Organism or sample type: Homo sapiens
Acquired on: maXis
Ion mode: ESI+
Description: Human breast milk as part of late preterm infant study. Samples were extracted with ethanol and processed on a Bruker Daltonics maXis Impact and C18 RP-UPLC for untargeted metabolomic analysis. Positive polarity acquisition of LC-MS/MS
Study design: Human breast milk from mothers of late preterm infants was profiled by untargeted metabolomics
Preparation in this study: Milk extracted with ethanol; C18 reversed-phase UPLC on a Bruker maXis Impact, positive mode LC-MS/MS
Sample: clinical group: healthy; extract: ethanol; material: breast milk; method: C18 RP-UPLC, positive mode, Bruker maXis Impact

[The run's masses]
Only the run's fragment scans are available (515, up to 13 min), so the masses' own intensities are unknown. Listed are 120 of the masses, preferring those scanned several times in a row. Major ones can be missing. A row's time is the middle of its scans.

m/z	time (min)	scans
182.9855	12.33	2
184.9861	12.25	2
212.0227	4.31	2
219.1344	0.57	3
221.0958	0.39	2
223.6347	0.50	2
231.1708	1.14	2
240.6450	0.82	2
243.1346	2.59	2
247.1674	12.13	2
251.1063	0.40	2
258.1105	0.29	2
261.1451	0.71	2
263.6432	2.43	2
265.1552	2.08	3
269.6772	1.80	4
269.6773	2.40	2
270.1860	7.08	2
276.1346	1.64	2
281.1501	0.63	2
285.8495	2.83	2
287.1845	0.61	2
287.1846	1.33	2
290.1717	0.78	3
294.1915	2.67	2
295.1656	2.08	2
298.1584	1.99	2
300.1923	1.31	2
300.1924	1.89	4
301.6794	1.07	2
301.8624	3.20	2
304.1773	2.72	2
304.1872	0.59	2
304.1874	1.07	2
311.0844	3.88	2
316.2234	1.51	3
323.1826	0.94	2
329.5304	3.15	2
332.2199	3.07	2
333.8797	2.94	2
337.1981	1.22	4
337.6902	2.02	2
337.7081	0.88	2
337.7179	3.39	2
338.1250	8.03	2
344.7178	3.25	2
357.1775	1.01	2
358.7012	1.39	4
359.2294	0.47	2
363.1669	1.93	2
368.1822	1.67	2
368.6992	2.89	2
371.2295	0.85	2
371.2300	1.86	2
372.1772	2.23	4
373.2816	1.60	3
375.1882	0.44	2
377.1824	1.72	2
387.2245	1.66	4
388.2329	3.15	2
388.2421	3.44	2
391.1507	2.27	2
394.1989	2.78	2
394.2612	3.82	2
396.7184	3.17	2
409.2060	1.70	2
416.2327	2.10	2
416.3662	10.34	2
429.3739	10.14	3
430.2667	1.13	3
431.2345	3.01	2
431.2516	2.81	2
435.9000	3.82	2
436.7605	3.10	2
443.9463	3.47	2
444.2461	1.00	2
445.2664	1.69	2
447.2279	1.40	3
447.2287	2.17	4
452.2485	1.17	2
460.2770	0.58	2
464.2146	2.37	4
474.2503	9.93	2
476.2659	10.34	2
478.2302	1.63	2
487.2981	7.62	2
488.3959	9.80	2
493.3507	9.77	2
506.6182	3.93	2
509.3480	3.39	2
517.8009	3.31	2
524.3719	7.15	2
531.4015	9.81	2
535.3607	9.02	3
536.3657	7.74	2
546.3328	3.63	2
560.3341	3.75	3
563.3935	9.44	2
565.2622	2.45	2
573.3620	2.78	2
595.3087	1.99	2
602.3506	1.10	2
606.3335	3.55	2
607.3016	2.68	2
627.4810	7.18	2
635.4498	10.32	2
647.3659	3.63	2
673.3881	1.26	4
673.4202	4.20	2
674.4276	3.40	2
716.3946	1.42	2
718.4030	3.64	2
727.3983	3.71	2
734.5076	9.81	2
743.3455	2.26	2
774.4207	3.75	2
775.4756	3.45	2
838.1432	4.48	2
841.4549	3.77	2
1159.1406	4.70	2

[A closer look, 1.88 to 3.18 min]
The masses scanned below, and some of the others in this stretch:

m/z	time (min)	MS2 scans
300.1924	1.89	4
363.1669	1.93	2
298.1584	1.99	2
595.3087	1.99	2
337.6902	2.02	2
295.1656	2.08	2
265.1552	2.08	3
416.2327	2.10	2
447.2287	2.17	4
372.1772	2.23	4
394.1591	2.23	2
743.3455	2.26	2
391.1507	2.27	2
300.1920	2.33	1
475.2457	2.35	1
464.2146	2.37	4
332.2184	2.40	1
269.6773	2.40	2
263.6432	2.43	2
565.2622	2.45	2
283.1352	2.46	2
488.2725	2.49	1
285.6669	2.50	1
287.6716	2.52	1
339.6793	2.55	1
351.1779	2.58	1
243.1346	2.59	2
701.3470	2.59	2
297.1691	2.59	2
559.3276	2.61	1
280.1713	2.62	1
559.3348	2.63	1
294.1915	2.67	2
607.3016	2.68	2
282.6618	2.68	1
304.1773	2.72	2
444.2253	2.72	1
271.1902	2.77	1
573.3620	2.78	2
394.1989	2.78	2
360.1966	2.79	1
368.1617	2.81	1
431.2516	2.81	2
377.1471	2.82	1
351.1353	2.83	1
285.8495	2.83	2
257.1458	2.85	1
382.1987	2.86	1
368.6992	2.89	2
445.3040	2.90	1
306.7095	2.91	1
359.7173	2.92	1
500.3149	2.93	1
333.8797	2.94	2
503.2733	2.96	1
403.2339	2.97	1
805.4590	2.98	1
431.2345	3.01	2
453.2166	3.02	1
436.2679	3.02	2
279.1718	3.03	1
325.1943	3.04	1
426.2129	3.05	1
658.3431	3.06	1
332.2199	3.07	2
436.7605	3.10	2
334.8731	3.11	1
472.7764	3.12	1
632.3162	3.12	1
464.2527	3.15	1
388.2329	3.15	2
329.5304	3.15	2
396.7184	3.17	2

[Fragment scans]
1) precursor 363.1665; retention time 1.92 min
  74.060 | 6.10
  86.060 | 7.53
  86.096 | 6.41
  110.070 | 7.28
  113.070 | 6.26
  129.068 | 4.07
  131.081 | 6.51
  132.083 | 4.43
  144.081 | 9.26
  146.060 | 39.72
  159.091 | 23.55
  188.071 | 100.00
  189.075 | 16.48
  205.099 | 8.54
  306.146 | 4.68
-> Likely CC(O)C(NC(=O)CN)C(=O)NC(Cc1c[nH]c2ccccc12)C(=O)O or a close isomer (C17H22N4O5, [M+H]+). Confidence 0.76. Likely class: Carboxylic acids and derivatives.
Peak assignments:
74.060 C3H8NO+
86.060 C4H8NO+
86.096 C5H12N+
113.070 C5H9N2O+
144.081 C10H10N+
146.060 C9H8NO+
188.071 C11H10NO2+
306.146 C15H20N3O4+

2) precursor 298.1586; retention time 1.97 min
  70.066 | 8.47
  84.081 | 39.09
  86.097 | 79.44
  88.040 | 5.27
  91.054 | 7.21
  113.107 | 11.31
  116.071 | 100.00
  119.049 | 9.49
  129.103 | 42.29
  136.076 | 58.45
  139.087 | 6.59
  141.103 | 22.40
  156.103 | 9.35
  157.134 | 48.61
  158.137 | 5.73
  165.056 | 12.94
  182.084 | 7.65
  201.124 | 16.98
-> Low-mass fragments fit 157.134 C8H17N2O+, 156.103 C8H14NO2+, 141.103 C7H13N2O+, 139.087 C7H11N2O+, 136.076 C8H10NO+, 116.071 C5H10NO2+, 113.107 C6H13N2+, 91.054 C7H7+, 88.040 C3H6NO2+, 86.097 C5H12N+, 84.081 C5H10N+, 70.066 C4H8N+. Possible markers: 136.076 (tyrosine immonium), 86.097 (leucine or isoleucine immonium), 84.081 (lysine or pipecolate immonium). Tentative formulas, best first: C14H24N3O2S+ 0.36.

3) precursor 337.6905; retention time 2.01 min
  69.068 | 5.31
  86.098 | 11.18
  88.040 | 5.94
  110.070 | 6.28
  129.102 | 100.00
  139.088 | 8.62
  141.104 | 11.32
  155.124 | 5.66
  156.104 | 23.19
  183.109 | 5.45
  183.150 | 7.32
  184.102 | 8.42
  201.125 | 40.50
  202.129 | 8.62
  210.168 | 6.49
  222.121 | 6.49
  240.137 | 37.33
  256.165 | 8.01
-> Low-mass fragments fit 88.040 C3H6NO2+.

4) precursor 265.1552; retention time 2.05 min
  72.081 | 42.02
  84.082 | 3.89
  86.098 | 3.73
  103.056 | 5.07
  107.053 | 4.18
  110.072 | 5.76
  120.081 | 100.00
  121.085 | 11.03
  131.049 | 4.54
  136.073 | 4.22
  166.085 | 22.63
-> Ion C14H21N2O3+, likely [M+H]+ of C14H20N2O3; structure open. Confidence 0.99. Likely class: Carboxylic acids and derivatives.
Structure candidates for C14H20N2O3 [M+H]+, most likely first:
Valylphenylalanine, CC(C)C(N)C(=O)NC(Cc1ccccc1)C(=O)O (0.10)
not listed (0.90)
Peak assignments:
72.081 C4H10N+
120.081 C8H10N+
131.049 C9H7O+

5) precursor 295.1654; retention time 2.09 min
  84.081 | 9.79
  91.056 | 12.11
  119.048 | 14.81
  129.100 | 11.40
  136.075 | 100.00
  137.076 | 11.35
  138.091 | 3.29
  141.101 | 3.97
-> Ion C15H23N2O4+, likely [M+H]+ of C15H22N2O4; structure open. Confidence 0.90. Likely class: Carboxylic acids and derivatives. A better scan would help confirm this.
Structure candidates for C15H22N2O4 [M+H]+, most likely first:
H-Leu-Tyr-OH, CC(C)CC(N)C(=O)NC(Cc1ccc(O)cc1)C(=O)O (0.12)
H-Tyr-Ile-OH, CCC(C)C(NC(=O)C(N)Cc1ccc(O)cc1)C(=O)O (0.07)
H-Tyr-Leu-OH, CC(C)CC(NC(=O)C(N)Cc1ccc(O)cc1)C(=O)O (0.04)
CCCCC(NC(=O)C(N)Cc1ccc(O)cc1)C(=O)O (0.03)
not listed (0.74)
Peak assignments:
84.081 C5H10N+
136.075 C8H10NO+

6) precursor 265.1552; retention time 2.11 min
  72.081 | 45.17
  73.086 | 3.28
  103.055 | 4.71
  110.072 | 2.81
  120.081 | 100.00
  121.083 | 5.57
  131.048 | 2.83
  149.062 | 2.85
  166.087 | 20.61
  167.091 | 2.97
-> Ion C14H21N2O3+, likely [M+H]+ of C14H20N2O3; structure open. Confidence 1.00. Likely class: Carboxylic acids and derivatives.
Structure candidates for C14H20N2O3 [M+H]+, most likely first:
Valylphenylalanine, CC(C)C(N)C(=O)NC(Cc1ccccc1)C(=O)O (0.10)
not listed (0.90)
Peak assignments:
72.081 C4H10N+
103.055 C8H7+
120.081 C8H10N+
166.087 C9H12NO2+

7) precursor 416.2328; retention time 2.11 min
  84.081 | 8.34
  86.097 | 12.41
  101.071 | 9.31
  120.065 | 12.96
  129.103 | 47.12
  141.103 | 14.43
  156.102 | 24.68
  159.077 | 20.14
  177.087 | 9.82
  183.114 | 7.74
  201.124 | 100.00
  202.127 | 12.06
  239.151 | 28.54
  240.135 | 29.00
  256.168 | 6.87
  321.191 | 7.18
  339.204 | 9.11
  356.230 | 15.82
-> Low-mass fragments fit 159.077 C6H11N2O3+, 120.065 C4H10NO3+, 101.071 C4H9N2O+, 86.097 C5H12N+, 84.081 C5H10N+.

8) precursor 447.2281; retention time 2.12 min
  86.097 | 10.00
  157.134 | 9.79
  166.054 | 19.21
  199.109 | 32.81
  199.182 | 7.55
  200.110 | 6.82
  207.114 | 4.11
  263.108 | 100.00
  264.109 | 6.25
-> Reads as magnesium adduct ion (MgC15H36N4O8Na+). Confidence 0.65.

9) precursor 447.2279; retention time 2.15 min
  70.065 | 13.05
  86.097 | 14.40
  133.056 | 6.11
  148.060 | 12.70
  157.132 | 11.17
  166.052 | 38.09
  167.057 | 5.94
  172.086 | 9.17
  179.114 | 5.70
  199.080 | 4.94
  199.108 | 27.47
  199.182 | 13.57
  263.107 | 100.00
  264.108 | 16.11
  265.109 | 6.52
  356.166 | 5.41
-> Reads as magnesium adduct ion (MgC15H36N4O8Na+). Confidence 0.65.

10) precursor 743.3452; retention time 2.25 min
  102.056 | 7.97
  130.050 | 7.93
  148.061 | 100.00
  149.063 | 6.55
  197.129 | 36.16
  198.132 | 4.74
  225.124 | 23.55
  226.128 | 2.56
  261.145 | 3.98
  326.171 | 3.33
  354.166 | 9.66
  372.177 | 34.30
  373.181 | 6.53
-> Low-mass fragments fit 130.050 C5H8NO3+, 102.056 C4H8NO2+.

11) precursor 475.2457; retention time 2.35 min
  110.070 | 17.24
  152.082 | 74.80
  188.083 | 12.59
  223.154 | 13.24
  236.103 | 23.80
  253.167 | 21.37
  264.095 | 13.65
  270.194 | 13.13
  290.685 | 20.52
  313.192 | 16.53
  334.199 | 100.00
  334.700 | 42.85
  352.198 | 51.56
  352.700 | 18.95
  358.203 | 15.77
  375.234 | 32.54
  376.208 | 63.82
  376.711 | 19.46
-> Neutral losses: C6H10O5 to 313.192.

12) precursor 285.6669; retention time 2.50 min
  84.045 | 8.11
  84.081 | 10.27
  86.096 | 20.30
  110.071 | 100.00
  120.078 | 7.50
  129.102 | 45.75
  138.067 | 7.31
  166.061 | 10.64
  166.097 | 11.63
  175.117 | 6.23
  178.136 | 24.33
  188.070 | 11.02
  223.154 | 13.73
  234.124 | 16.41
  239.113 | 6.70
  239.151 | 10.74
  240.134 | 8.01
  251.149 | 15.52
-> Low-mass fragments fit 84.081 C5H10N+, 84.045 C4H6NO+.

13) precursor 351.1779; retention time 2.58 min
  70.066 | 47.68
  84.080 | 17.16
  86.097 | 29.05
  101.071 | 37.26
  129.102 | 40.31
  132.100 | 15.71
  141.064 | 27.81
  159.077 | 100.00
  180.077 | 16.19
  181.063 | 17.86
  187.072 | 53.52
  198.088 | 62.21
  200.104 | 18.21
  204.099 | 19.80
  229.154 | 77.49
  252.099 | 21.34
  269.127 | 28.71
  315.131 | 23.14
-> Low-mass fragments fit 159.077 C6H11N2O3+, 101.071 C4H9N2O+, 86.097 C5H12N+, 70.066 C4H8N+. Possible markers: 86.097 (leucine or isoleucine immonium), 70.066 (proline immonium). Tentative formulas, best first: C15H23N6O4+ 0.12.

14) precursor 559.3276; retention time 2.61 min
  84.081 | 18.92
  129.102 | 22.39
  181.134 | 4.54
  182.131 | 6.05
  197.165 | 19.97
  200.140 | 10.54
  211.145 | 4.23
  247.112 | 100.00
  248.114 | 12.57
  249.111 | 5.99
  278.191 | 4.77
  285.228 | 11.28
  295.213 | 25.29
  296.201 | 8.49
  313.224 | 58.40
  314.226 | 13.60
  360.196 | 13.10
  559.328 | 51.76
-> Ion C25H47N6O6S+, likely [M+H]+ of C25H46N6O6S; structure open. Confidence 0.99.
Structure candidates for C25H46N6O6S [M+H]+, most likely first:
CSCCC(NC(=O)C1CCCN1C(=O)C(CC(C)C)NC(=O)C(CCCCN)NC(=O)C(C)N)C(=O)O (in silico) (0.04)
CSCCC(NC(=O)C1CCCN1C(=O)C(CC(C)C)NC(=O)C(C)NC(=O)C(N)CCCCN)C(=O)O (in silico) (0.04)
CCC(C)C(NC(=O)C(C)NC(=O)C(N)CCCCN)C(=O)N1CCCC1C(=O)NC(CCSC)C(=O)O (in silico) (0.03)
not listed (0.89)
Peak assignments:
84.081 C5H10N+
181.134 C10H17N2O+
197.165 C11H21N2O+
200.140 C9H18N3O2+
211.145 C11H19N2O2+
249.111 C10H13N6O2+
285.228 C14H29N4O2+
313.224 C15H29N4O3+
360.196 C16H30N3O4S+
559.328 C25H47N6O6S+ precursor

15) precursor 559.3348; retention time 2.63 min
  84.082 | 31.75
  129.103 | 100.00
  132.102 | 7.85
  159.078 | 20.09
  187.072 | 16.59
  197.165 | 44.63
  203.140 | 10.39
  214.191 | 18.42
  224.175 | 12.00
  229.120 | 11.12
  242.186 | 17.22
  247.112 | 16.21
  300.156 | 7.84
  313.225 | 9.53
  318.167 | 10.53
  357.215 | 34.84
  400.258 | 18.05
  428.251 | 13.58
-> Low-mass fragments fit 132.102 C6H14NO2+, 84.082 C5H10N+. Possible markers: 84.082 (lysine or pipecolate immonium). Tentative formulas, best first: C26H47N4O9+ 0.08.

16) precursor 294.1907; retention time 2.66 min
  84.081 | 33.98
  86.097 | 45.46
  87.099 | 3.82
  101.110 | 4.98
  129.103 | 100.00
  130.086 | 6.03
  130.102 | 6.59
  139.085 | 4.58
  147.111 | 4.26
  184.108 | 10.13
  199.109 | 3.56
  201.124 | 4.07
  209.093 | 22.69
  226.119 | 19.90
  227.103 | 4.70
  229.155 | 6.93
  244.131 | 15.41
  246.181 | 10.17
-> Low-mass fragments fit 86.097 C5H12N+, 84.081 C5H10N+. Possible markers: 86.097 (leucine or isoleucine immonium), 84.081 (lysine or pipecolate immonium).

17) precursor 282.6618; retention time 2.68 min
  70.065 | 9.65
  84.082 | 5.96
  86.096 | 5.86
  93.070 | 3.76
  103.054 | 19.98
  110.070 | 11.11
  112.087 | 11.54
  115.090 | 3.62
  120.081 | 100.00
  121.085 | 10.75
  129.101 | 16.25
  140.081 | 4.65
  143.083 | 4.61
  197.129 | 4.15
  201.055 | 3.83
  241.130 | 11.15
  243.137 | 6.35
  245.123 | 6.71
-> Low-mass fragments fit 70.065 C4H8N+.

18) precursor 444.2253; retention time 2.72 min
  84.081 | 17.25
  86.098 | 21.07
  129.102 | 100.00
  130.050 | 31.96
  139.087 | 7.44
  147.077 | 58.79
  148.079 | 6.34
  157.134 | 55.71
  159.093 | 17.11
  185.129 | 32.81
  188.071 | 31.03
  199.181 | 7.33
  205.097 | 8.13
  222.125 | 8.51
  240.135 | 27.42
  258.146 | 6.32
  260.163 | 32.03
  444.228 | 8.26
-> Low-mass fragments fit 157.134 C8H17N2O+, 147.077 C5H11N2O3+, 139.087 C7H11N2O+, 130.050 C5H8NO3+, 84.081 C5H10N+. Possible markers: 84.081 (lysine or pipecolate immonium). Tentative formulas, best first: C22H30N5O5+ 0.22.

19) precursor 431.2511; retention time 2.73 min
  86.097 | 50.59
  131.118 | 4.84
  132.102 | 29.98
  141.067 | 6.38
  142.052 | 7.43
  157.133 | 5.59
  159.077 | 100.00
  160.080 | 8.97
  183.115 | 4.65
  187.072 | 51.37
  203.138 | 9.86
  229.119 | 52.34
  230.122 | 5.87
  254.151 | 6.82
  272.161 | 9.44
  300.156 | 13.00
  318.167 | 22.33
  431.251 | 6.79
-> Ion C19H35N4O7+, likely [M+H]+ of C19H34N4O7; structure open. Confidence 0.98.
Peak assignments:
86.097 C5H12N+
131.118 C6H15N2O+
132.102 C6H14NO2+
157.133 C8H17N2O+
159.077 C6H11N2O3+
187.072 C7H11N2O4+
229.119 C10H17N2O4+
254.151 C12H20N3O3+
272.161 C12H22N3O4+
300.156 C13H22N3O5+
318.167 C13H24N3O6+
431.251 C19H35N4O7+ precursor

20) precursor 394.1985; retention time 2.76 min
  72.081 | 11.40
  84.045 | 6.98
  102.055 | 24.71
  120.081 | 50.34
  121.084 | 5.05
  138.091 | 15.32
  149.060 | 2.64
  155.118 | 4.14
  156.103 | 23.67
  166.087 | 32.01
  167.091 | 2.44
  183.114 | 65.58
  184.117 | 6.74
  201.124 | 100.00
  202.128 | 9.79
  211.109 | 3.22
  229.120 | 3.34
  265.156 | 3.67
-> [M+H]+ of Glu-Val-Phe (C19H27N3O6); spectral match. CC(C)C(NC(=O)C(N)CCC(=O)O)C(=O)NC(Cc1ccccc1)C(=O)O.
Peak assignments:
72.081 C4H10N+ valine immonium
84.045 C4H6NO+
102.055 C4H8NO2+ from *C(N)CCC(=O)O
120.081 C8H10N+ phenylalanine immonium
138.091 C8H12NO+
149.060 C9H9O2+ from *C(Cc1ccccc1)C(=O)O
156.103 C8H14NO2+
166.087 C9H12NO2+ from *NC(Cc1ccccc1)C(=O)O
183.114 C9H15N2O2+
201.124 C9H17N2O3+ from *C(NC(=O)C(N)CCC(=O)O)C(C)C
211.109 C10H15N2O3+

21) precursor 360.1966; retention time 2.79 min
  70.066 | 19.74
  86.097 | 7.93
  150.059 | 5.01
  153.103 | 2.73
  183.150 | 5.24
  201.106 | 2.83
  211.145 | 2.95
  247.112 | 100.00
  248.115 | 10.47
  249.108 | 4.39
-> Ion C16H30N3O4S+, likely [M+H]+ of C16H29N3O4S; structure open. Confidence 0.96.
Peak assignments:
70.066 C4H8N+
86.097 C5H12N+
150.059 C5H12NO2S+
183.150 C10H19N2O+
247.112 C10H19N2O3S+

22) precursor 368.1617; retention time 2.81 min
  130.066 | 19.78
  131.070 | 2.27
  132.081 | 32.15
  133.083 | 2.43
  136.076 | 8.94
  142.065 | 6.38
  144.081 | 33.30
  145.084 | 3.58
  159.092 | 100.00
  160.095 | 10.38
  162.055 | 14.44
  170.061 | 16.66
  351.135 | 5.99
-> Likely Tryptophyltyrosine, NC(Cc1c[nH]c2ccccc12)C(=O)NC(Cc1ccc(O)cc1)C(=O)O or a close isomer (C20H21N3O4, [M+H]+). Confidence 0.70.
Peak assignments:
130.066 C9H8N+
132.081 C9H10N+
136.076 C8H10NO+
142.065 C10H8N+
144.081 C10H10N+
159.092 C10H11N2+
162.055 C9H8NO2+
170.061 C11H8NO+
351.135 C20H19N2O4+

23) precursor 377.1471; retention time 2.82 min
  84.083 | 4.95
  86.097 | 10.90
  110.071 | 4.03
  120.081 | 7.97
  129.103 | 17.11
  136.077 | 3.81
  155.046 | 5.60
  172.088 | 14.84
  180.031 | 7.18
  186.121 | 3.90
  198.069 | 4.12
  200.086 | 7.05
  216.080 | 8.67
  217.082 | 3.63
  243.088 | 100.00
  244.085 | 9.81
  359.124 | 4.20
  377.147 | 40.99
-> Best structure, with high confidence: Riboflavin, Cc1cc2nc3c(=O)[nH]c(=O)nc-3n(CC(O)C(O)C(O)CO)c2cc1C (C17H20N4O6, [M+H]+). Confidence 0.91.
Structure candidates for C17H20N4O6 [M+H]+, most likely first:
Riboflavin, Cc1cc2nc3c(=O)[nH]c(=O)nc-3n(CC(O)C(O)C(O)CO)c2cc1C (0.91)
not listed (0.09)
Peak assignments:
86.097 C5H12N+
110.071 C5H8N3+
120.081 C8H10N+
155.046 C6H7N2O3+
172.088 C10H10N3+
377.147 C17H21N4O6+ precursor

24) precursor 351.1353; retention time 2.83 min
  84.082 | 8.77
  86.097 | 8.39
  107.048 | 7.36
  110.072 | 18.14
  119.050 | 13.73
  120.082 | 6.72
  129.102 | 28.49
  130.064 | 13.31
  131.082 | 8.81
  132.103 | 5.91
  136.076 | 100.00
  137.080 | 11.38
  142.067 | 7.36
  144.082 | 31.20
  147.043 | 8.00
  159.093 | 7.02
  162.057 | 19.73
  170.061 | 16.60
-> Comes out with scan 22, and the two masses fit one molecule, C20H21N3O4, as [M+H]+ there and [M+H-NH3]+ here. That would make the ion C20H19N2O4+.
Peak assignments:
119.050 C8H7O+
120.082 C8H10N+
131.082 C5H11N2O2+
136.076 C8H10NO+
144.082 C10H10N+
170.061 C11H8NO+

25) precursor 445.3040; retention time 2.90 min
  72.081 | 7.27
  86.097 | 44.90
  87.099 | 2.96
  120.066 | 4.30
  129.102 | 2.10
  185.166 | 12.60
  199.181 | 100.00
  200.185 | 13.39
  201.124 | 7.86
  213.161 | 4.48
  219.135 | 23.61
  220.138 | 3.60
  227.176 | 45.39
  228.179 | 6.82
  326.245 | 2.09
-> Ion C21H41N4O6+, likely [M+H]+ of C21H40N4O6; structure open. Confidence 0.99.
Peak assignments:
72.081 C4H10N+
86.097 C5H12N+
120.066 C4H10NO3+
185.166 C10H21N2O+
199.181 C11H23N2O+
201.124 C9H17N2O3+
213.161 C11H21N2O2+
219.135 C9H19N2O4+
227.176 C12H23N2O2+

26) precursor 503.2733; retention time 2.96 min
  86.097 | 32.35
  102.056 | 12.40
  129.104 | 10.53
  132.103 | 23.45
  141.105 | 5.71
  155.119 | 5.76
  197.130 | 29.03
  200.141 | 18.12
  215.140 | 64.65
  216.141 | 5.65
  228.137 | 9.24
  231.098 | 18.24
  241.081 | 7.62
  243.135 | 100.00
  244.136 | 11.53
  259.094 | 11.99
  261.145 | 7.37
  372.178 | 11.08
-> [M+H]+ of C22H38N4O9; a weak lead is CC(C)CC(N)C(=O)NC(CCC(=O)O)C(=O)NC(CCC(=O)O)C(=O)NC(CC(C)C)C(=O)O or something close to it. Confidence 0.52.
Structure candidates for C22H38N4O9 [M+H]+, most likely first:
CC(C)CC(N)C(=O)NC(CCC(=O)O)C(=O)NC(CCC(=O)O)C(=O)NC(CC(C)C)C(=O)O (0.34)
not listed (0.66)
Peak assignments:
86.097 C5H12N+
102.056 C4H8NO2+
132.103 C6H14NO2+
155.119 C8H15N2O+
197.130 C10H17N2O2+
215.140 C10H19N2O3+
231.098 C9H15N2O5+
241.081 C10H13N2O5+
243.135 C11H19N2O4+
259.094 C10H15N2O6+
261.145 C11H21N2O5+
372.178 C16H26N3O7+

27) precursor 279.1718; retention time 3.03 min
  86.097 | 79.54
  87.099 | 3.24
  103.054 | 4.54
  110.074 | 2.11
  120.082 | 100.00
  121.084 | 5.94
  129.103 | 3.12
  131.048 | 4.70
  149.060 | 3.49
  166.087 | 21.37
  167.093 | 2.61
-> [M+H]+ of H-Leu-Phe-OH (C15H22N2O3); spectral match. c1(CC(NC(=O)C(N)CC(C)C)C(=O)O)ccccc1 Regioisomers cannot be ruled out by MS2.
Peak assignments:
86.097 C5H12N+
103.054 C8H7+
120.082 C8H10N+
166.087 C9H12NO2+

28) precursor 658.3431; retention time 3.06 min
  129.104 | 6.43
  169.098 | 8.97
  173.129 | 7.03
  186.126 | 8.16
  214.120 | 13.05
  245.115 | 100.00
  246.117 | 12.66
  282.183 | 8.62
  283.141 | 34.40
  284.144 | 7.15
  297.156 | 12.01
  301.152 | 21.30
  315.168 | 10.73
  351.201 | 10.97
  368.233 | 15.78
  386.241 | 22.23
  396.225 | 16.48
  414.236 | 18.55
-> Ion C28H48N7O11+, likely [M+H]+ of C28H47N7O11; structure open. Confidence 0.94.
Peak assignments:
173.129 C8H17N2O2+
214.120 C9H16N3O3+
283.141 C12H19N4O4+
301.152 C12H21N4O5+
351.201 C16H31O8+

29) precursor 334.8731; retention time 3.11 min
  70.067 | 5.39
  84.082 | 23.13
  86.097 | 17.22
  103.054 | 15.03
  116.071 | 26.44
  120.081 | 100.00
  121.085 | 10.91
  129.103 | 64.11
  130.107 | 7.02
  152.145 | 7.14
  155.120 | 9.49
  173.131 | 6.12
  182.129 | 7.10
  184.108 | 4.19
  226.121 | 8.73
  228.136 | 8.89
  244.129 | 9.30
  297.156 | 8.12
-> Low-mass fragments fit 120.081 C8H10N+, 116.071 C5H10NO2+, 103.054 C8H7+, 86.097 C5H12N+, 84.082 C5H10N+. Possible markers: 120.081 (phenylalanine immonium), 86.097 (leucine or isoleucine immonium), 84.082 (lysine or pipecolate immonium).

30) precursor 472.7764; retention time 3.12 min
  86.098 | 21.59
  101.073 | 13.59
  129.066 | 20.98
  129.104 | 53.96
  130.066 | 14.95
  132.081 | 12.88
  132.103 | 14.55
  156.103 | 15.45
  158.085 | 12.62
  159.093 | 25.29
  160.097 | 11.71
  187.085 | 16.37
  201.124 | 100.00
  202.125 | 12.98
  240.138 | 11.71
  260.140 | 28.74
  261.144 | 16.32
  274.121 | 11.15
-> Low-mass fragments fit 156.103 C8H14NO2+, 132.103 C6H14NO2+, 132.081 C9H10N+, 130.066 C9H8N+.

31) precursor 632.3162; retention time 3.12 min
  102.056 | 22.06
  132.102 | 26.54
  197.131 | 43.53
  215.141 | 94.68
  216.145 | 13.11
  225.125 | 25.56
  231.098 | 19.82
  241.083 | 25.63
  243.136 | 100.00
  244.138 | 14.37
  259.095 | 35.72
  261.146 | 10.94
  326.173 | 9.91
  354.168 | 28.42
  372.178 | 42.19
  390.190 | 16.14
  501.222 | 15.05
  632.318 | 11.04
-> Ion C27H46N5O12+, likely [M+H]+ of C27H45N5O12; structure open. Confidence 0.99.
Peak assignments:
102.056 C4H8NO2+
132.102 C6H14NO2+
225.125 C11H17N2O3+
231.098 C9H15N2O5+
241.083 C10H13N2O5+
243.136 C11H19N2O4+
259.095 C13H13N3O3+•
261.146 C11H21N2O5+
354.168 C16H24N3O6+
372.178 C16H26N3O7+
632.318 C27H46N5O12+ precursor

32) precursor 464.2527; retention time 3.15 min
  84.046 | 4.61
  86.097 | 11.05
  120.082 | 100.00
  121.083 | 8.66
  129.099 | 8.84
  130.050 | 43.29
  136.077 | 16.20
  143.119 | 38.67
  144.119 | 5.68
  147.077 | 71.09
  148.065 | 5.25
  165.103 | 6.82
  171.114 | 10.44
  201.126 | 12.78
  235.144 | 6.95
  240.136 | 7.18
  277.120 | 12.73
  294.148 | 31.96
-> Ion C22H34N5O6+, likely [M+H]+ of C22H33N5O6; structure open. Confidence 0.97. Likely class: Polypeptides.
Peak assignments:
86.097 C5H12N+
120.082 C8H10N+
130.050 C5H8NO3+
143.119 C7H15N2O+
147.077 C5H11N2O3+
165.103 C9H13N2O+
201.126 C12H15N3+•
235.144 C13H19N2O2+
277.120 C14H17N2O4+
294.148 C19H20NO2+

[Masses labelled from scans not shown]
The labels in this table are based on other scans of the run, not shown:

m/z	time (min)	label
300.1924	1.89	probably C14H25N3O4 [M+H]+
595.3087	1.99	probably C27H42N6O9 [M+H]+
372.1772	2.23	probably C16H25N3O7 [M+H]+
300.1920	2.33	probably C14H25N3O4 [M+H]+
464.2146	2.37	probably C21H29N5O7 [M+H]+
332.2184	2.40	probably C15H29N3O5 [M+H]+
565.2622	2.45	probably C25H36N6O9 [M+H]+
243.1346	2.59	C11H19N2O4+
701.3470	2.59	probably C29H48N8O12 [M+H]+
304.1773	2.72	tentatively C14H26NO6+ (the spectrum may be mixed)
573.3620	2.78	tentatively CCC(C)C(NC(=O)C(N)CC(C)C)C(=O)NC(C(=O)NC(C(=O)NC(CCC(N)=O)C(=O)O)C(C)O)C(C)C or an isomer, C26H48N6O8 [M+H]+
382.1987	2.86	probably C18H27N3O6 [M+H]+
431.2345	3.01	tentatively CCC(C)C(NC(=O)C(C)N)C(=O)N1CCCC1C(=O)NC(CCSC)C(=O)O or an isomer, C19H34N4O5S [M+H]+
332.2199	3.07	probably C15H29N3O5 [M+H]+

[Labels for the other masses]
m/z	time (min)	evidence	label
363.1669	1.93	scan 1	likely CC(O)C(NC(=O)CN)C(=O)NC(Cc1c[nH]c2ccccc12)C(=O)O or an isomer, C17H22N4O5 [M+H]+
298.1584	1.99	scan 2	not assigned
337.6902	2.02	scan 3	not assigned
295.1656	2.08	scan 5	probably C15H22N2O4 [M+H]+
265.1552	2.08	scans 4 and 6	probably C14H20N2O3 [M+H]+
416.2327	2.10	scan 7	not assigned
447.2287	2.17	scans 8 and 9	probably a magnesium adduct ion
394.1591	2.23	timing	probably [M+Na]+ of the molecule that gives 372.1772 (C16H25N3O7)
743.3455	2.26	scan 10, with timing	probably [2M+H]+ of the molecule that gives 372.1772 (C16H25N3O7)
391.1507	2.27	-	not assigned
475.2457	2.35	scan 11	not assigned
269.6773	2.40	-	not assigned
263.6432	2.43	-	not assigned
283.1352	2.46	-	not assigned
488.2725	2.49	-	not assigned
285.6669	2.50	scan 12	not assigned
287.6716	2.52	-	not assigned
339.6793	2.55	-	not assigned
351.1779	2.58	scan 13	not assigned
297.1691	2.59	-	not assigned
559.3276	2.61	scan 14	probably C25H46N6O6S [M+H]+
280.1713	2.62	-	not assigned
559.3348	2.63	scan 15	not assigned
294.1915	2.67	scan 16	not assigned
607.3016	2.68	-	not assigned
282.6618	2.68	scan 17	not assigned
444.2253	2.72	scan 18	not assigned
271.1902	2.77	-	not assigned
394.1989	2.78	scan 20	putatively Glu-Val-Phe, C19H27N3O6 [M+H]+
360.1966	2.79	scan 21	probably C16H29N3O4S [M+H]+
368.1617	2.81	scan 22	likely Tryptophyltyrosine or an isomer, C20H21N3O4 [M+H]+
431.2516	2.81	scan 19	probably C19H34N4O7 [M+H]+
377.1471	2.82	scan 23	Riboflavin, C17H20N4O6 [M+H]+
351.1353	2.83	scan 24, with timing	probably [M+H-NH3]+ of the molecule that gives 368.1617 (likely Tryptophyltyrosine or an isomer)
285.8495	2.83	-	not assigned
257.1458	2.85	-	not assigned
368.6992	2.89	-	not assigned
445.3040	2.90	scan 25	probably C21H40N4O6 [M+H]+
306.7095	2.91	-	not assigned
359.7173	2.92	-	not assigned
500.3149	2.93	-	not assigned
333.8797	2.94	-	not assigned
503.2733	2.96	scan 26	tentatively CC(C)CC(N)C(=O)NC(CCC(=O)O)C(=O)NC(CCC(=O)O)C(=O)NC(CC(C)C)C(=O)O or an isomer, C22H38N4O9 [M+H]+
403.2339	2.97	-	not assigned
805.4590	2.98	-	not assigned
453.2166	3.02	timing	probably [M+Na]+ of the molecule that gives 431.2345 (C19H34N4O5S)
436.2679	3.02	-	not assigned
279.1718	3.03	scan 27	putatively H-Leu-Phe-OH or an isomer, C15H22N2O3 [M+H]+
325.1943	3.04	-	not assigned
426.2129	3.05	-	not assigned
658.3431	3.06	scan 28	probably C28H47N7O11 [M+H]+
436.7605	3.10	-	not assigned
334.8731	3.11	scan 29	not assigned
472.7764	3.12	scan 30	not assigned
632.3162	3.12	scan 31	probably C27H45N5O12 [M+H]+
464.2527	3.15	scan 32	probably C22H33N5O6 [M+H]+
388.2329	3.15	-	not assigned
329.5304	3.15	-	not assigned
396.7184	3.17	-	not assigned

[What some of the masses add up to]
- At 2.23 min, 3 masses probably come from one molecule, C16H25N3O7: 372.1772 [M+H]+, 394.1591 [M+Na]+ and 743.3455 [2M+H]+.
- At 2.81 min, 2 masses probably come from one molecule, likely Tryptophyltyrosine or an isomer (C20H21N3O4): 368.1617 [M+H]+ and 351.1353 [M+H-NH3]+.
- At 3.01 min, 2 masses probably come from one molecule, tentatively CCC(C)C(NC(=O)C(C)N)C(=O)N1CCCC1C(=O)NC(CCSC)C(=O)O or an isomer (C19H34N4O5S): 431.2345 [M+H]+ and 453.2166 [M+Na]+.